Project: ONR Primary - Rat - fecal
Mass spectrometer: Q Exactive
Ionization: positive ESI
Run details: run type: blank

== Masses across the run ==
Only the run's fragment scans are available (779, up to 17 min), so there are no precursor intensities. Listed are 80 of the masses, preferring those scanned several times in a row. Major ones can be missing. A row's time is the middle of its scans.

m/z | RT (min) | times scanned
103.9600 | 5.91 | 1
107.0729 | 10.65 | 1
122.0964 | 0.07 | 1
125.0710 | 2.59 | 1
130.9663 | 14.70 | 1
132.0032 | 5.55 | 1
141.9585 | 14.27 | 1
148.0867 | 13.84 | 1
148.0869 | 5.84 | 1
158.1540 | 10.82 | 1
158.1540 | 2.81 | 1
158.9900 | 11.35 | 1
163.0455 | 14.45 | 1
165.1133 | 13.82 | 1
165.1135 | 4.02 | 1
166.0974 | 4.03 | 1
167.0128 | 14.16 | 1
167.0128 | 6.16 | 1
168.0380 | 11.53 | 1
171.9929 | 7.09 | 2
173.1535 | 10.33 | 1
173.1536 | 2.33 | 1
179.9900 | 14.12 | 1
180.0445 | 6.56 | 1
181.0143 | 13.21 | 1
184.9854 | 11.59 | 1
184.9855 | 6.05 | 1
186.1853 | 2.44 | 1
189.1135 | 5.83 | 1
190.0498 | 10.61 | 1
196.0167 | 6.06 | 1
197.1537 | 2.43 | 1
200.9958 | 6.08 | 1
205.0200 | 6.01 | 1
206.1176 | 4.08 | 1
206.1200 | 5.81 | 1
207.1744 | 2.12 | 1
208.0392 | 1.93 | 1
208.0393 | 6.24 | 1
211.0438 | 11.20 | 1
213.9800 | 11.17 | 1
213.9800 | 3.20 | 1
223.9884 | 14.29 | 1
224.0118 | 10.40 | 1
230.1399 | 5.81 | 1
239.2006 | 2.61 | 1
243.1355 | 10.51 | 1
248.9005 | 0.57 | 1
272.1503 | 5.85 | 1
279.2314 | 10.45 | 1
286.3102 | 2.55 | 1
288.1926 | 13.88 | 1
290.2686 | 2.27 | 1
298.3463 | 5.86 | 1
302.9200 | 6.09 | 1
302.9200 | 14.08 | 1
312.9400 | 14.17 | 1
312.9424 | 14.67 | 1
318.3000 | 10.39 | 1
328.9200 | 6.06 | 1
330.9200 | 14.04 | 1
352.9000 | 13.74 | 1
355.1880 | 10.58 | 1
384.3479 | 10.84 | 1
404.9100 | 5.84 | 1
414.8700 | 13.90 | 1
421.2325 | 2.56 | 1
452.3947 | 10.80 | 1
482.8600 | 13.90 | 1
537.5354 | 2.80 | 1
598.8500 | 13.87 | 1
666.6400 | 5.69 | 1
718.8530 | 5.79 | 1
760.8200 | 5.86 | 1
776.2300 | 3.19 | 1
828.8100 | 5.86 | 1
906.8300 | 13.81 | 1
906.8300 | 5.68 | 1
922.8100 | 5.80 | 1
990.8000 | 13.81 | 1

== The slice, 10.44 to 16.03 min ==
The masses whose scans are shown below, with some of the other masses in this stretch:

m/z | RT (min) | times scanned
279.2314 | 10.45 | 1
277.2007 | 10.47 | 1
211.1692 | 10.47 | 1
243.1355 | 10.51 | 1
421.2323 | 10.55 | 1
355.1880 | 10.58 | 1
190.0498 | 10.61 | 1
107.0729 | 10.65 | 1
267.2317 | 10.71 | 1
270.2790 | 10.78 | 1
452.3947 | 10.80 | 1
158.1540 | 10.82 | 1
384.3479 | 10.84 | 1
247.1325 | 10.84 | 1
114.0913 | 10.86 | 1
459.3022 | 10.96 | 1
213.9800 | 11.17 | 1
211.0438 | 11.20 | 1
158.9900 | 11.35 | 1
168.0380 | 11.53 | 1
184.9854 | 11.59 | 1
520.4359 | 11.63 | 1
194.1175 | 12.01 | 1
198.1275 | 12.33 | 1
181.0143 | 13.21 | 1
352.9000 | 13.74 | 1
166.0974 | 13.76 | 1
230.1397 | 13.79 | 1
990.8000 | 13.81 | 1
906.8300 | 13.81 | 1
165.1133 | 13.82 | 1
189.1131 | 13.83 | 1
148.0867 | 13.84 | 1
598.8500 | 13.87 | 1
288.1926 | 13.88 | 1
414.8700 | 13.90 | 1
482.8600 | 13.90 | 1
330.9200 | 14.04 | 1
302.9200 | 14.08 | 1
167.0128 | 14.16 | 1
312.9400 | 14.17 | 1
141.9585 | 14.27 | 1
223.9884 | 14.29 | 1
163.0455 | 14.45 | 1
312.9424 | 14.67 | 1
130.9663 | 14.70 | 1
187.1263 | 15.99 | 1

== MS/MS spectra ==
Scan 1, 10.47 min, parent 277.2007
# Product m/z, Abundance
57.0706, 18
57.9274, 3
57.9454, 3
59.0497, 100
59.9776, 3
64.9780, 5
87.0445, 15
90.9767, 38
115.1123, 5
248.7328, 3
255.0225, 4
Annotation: Likely formula C14H28O5 ([M+H]+, ion C14H29O5+). Confidence 0.96.
Peak formulas, by exact mass:
  57.0706 C4H9+
  59.0497 C3H7O+
  87.0445 C4H7O2+
  115.1123 C7H15O+

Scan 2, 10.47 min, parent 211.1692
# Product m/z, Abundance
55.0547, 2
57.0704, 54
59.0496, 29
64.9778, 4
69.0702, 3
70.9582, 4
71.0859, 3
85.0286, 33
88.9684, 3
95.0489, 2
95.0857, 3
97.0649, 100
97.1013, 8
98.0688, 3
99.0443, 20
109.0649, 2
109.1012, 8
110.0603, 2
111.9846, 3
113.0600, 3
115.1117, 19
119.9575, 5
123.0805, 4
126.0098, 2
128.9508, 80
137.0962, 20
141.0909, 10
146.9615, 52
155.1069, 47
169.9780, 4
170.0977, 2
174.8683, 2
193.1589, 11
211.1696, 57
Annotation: Likely formula C13H22O2 ([M+H]+, ion C13H23O2+). Confidence 0.96.
Peak formulas, by exact mass:
  57.0704 C4H9+
  59.0496 C3H7O+
  85.0286 C4H5O2+
  97.0649 C6H9O+
  97.1013 C7H13+
  99.0443 C5H7O2+
  109.1012 C8H13+
  115.1117 C7H15O+
  137.0962 C9H13O+
  141.0909 C8H13O2+
  155.1069 C9H15O2+
  193.1589 C13H21O+
  211.1696 precursor

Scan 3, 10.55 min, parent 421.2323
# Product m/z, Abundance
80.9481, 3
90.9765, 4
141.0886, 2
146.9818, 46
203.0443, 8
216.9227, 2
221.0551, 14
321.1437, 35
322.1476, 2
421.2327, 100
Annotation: Likely formula C18H39O7P ([M+Na]+, ion C18H39NaO7P+). Confidence 1.00.
Peak formulas, by exact mass:
  141.0886 C6H14NaO2+
  146.9818 C2H5NaO4P+
  203.0443 C6H13NaO4P+
  221.0551 C6H15NaO5P+
  321.1437 C12H27NaO6P+
  421.2327 precursor

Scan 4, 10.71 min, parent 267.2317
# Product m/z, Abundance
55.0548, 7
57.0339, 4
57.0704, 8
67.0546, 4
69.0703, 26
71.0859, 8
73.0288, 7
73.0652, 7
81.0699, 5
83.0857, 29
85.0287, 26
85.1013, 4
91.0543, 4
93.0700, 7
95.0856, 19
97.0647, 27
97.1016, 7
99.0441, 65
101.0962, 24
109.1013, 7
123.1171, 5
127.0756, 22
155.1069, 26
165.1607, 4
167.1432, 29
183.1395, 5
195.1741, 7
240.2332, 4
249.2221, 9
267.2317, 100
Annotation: Composition C17H31O2+; not identified further. Confidence 0.99.
Peak formulas, by exact mass:
  55.0548 C4H7+
  57.0339 C3H5O+
  57.0704 C4H9+
  67.0546 C5H7+
  69.0703 C5H9+
  71.0859 C5H11+
  73.0288 C3H5O2+
  73.0652 C4H9O+
  81.0699 C6H9+
  83.0857 C6H11+
  85.0287 C4H5O2+
  85.1013 C6H13+
  91.0543 C7H7+
  93.0700 C7H9+
  95.0856 C7H11+
  97.0647 C6H9O+
  97.1016 C7H13+
  99.0441 C5H7O2+
  101.0962 C6H13O+
  109.1013 C8H13+
  123.1171 C9H15+
  127.0756 C7H11O2+
  155.1069 C9H15O2+
  167.1432 C11H19O+
  195.1741 C13H23O+
  249.2221 C17H29O+
  267.2317 precursor

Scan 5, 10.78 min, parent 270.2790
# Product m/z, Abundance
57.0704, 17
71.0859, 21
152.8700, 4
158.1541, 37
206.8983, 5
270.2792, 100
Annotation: Likely formula C17H35NO ([M+H]+, ion C17H36NO+). Confidence 0.97.
Structure candidates for C17H35NO [M+H]+, most likely first:
  N,N-bis(2-ethylhexyl)formamide, CCCCC(CC)CN(C=O)CC(CC)CCCC 0.15
  N,N-dioctylformamide, CCCCCCCCN(C=O)CCCCCCCC 0.06
  N-octylnonanamide, CCCCCCCCNC(=O)CCCCCCCC 0.04
  not listed 0.75
Peak formulas, by exact mass:
  57.0704 C4H9+
  71.0859 C5H11+
  158.1541 C9H20NO+
  270.2792 precursor

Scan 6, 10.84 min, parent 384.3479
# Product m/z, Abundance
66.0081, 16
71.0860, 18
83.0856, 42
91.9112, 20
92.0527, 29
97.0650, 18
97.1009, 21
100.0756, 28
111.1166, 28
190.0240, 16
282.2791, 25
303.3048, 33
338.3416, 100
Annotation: Likely formula C23H45NO3 ([M+H]+, ion C23H46NO3+). Confidence 0.96.
Peak formulas, by exact mass:
  71.0860 C5H11+
  83.0856 C6H11+
  97.0650 C6H9O+
  97.1009 C7H13+
  100.0756 C5H10NO+
  111.1166 C8H15+
  282.2791 C18H36NO+
  303.3048 C22H39+
  338.3416 C22H44NO+

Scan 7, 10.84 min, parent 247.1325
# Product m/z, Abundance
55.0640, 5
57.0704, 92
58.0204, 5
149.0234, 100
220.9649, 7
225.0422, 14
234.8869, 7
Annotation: Composition C15H19O3+; not identified further. Confidence 1.00. Likely class: Benzene and substituted derivatives.
Peak formulas, by exact mass:
  57.0704 C4H9+
  149.0234 C8H5O3+

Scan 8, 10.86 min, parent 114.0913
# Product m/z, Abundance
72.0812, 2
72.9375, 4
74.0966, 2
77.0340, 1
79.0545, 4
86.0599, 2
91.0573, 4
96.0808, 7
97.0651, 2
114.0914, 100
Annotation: Composition C6H12NO+; not identified further. Confidence 1.00.
Structure candidates, most likely first:
  Aminocaproic acid, NCCCCCC(=O)O as [M+H-H2O]+ 0.26
  Caprolactam, OC1=NCCCCC1 as [M+H]+ 0.05
  not listed 0.69
Peak formulas, by exact mass:
  72.0812 C4H10N+
  79.0545 C6H7+
  86.0599 C4H8NO+
  96.0808 C6H10N+
  97.0651 C6H9O+
  114.0914 precursor

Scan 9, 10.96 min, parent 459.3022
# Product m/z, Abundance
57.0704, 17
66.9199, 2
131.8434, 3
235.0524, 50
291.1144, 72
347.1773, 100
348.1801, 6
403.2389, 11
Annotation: Likely formula C28H43O3P ([M+H]+, ion C28H44O3P+). Confidence 0.90.
Structure candidates for C28H43O3P [M+H]+, most likely first:
  bis(2,4-ditert-butylphenyl) hydrogen phosphite, CC(C)(C)c1ccc(OP(O)Oc2ccc(C(C)(C)C)cc2C(C)(C)C)c(C(C)(C)C)c1 0.31
  bis(3,5-ditert-butylphenyl) hydrogen phosphite, CC(C)(C)c1cc(OP(O)Oc2cc(C(C)(C)C)cc(C(C)(C)C)c2)cc(C(C)(C)C)c1 0.03
  bis(3,4-ditert-butylphenyl) hydrogen phosphite, CC(C)(C)c1ccc(OP(O)Oc2ccc(C(C)(C)C)c(C(C)(C)C)c2)cc1C(C)(C)C 0.03
  not listed 0.63
Peak formulas, by exact mass:
  57.0704 C4H9+
  235.0524 C12H12O3P+
  291.1144 C16H20O3P+
  347.1773 C20H28O3P+
  403.2389 C24H36O3P+

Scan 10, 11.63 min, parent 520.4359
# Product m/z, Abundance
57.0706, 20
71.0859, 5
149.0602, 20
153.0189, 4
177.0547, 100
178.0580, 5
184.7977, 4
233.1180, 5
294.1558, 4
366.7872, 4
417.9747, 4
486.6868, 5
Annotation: Likely formula C32H54O4 ([M+NH4]+, ion C32H58NO4+). Confidence 0.98.
Peak formulas, by exact mass:
  57.0706 C4H9+
  71.0859 C5H11+
  149.0602 C9H9O2+
  177.0547 C10H9O3+
  233.1180 C14H17O3+

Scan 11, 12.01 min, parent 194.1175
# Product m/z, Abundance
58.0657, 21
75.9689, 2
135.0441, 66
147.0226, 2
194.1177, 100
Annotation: Likely formula C11H15NO2 ([M+H]+, ion C11H16NO2+). Confidence 0.91.
Structure candidates for C11H15NO2 [M+H]+, most likely first:
  1,3-Benzodioxolylbutanamine, CCC(N)Cc1ccc2c(c1)OCO2 0.18
  3-[[ethyl(methyl)amino]methyl]benzoic acid, CCN(C)Cc1cccc(C(=O)O)c1 0.06
  not listed 0.76
Peak formulas, by exact mass:
  58.0657 C3H8N+
  135.0441 C8H7O2+
  194.1177 precursor

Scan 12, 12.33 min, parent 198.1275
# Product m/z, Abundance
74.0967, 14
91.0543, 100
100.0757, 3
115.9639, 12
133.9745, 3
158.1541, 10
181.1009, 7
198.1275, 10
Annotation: Composition C14H16N+; not identified further. Confidence 1.00. Likely class: Benzene and substituted derivatives.
Peak formulas, by exact mass:
  91.0543 C7H7+
  181.1009 C14H13+
  198.1275 precursor

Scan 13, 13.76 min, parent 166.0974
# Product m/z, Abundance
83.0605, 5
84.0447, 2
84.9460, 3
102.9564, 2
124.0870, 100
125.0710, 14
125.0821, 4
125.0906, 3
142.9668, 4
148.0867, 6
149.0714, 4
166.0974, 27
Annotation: Composition C8H12N3O+; not identified further. Confidence 0.99.
Peak formulas, by exact mass:
  83.0605 C4H7N2+
  124.0870 C6H10N3+
  125.0710 C6H9N2O+
  148.0867 C8H10N3+
  166.0974 precursor

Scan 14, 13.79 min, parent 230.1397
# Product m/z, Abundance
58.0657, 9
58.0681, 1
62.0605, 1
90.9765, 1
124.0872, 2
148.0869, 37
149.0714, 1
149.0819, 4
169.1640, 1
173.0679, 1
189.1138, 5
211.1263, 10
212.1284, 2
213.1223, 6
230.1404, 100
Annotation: Likely formula C12H15N5 ([M+H]+, ion C12H16N5+). Confidence 0.94.
Structure candidates for C12H15N5 [M+H]+, most likely first:
  Cc1cc(Nc2cc(C)nc(C)n2)nc(C)n1 0.19
  Cc1cc(Nc2nc(C)cc(C)n2)nc(C)n1 (in silico) 0.06
  Cc1cc(C)nc(Nc2nc(C)cc(C)n2)n1 0.05
  Cc1cc(C)nc(Cc2nc(C)nc(C)n2)n1 0.03
  not listed 0.67
Peak formulas, by exact mass:
  58.0657 C3H8N+
  124.0872 C6H10N3+
  148.0869 C8H10N3+
  149.0819 C7H9N4+
  189.1138 C10H13N4+
  230.1404 precursor

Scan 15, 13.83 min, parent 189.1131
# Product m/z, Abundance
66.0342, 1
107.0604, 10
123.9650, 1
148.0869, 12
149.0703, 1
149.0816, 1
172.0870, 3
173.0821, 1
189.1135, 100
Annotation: Composition C10H13N4+; not identified further. Possibly formed in the source. Confidence 0.99.
Peak formulas, by exact mass:
  66.0342 C4H4N+
  107.0604 C6H7N2+
  148.0869 C8H10N3+
  149.0816 C7H9N4+
  172.0870 C10H10N3+
  173.0821 C9H9N4+
  189.1135 precursor

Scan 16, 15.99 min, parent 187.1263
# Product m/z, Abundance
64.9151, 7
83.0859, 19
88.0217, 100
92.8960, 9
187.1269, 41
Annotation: Likely formula C9H18N2S ([M+H]+, ion C9H19N2S+). Confidence 0.91.
Structure candidates for C9H18N2S [M+H]+, most likely first:
  3-cyclohexyl-1,1-dimethylthiourea, CN(C)C(=S)NC1CCCCC1 0.18
  1-cyclohexyl-3-ethylthiourea, CCNC(=S)NC1CCCCC1 0.04
  not listed 0.78
Peak formulas, by exact mass:
  83.0859 C6H11+
  88.0217 C3H6NS+
  187.1269 precursor

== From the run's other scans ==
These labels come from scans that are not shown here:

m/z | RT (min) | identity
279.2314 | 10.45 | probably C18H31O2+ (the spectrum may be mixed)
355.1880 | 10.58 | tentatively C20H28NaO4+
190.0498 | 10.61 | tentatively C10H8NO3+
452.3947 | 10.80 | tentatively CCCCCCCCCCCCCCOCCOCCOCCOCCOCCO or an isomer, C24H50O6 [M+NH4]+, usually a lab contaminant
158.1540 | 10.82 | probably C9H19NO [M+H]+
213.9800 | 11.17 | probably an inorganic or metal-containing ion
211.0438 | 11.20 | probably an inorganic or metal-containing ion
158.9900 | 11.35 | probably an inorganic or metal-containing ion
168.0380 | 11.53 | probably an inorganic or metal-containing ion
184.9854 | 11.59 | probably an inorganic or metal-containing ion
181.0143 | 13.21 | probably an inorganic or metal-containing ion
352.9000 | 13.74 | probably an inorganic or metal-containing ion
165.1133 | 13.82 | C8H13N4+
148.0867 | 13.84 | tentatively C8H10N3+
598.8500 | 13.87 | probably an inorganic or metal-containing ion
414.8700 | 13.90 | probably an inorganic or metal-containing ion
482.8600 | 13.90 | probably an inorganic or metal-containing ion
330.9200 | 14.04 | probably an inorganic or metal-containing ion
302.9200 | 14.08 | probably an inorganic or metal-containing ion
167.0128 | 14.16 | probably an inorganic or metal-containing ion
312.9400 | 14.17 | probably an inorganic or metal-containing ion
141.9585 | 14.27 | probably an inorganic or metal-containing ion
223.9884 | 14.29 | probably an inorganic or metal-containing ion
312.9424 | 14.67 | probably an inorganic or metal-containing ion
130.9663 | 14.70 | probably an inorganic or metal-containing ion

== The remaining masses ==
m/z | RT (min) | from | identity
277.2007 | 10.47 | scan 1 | probably C14H28O5 [M+H]+
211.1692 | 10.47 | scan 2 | probably C13H22O2 [M+H]+
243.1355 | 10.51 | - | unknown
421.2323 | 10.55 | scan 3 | probably C18H39O7P [M+Na]+
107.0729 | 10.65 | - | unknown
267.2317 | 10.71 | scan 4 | C17H31O2+
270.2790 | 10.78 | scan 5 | probably C17H35NO [M+H]+
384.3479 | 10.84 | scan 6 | probably C23H45NO3 [M+H]+
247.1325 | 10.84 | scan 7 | C15H19O3+
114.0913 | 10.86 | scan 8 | C6H12NO+
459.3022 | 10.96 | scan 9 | probably C28H43O3P [M+H]+
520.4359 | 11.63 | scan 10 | probably C32H54O4 [M+NH4]+
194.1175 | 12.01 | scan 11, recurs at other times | probably C11H15NO2 [M+H]+ (perhaps background, or a peak's tail)
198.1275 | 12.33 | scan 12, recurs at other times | C14H16N+ (perhaps background, or a peak's tail)
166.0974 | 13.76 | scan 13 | C8H12N3O+
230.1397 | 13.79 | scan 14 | probably C12H15N5 [M+H]+
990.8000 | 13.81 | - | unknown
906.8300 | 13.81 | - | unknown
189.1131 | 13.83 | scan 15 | C10H13N4+
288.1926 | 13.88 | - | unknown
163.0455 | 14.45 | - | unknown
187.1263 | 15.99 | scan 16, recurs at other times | probably C9H18N2S [M+H]+ (perhaps background, or a peak's tail)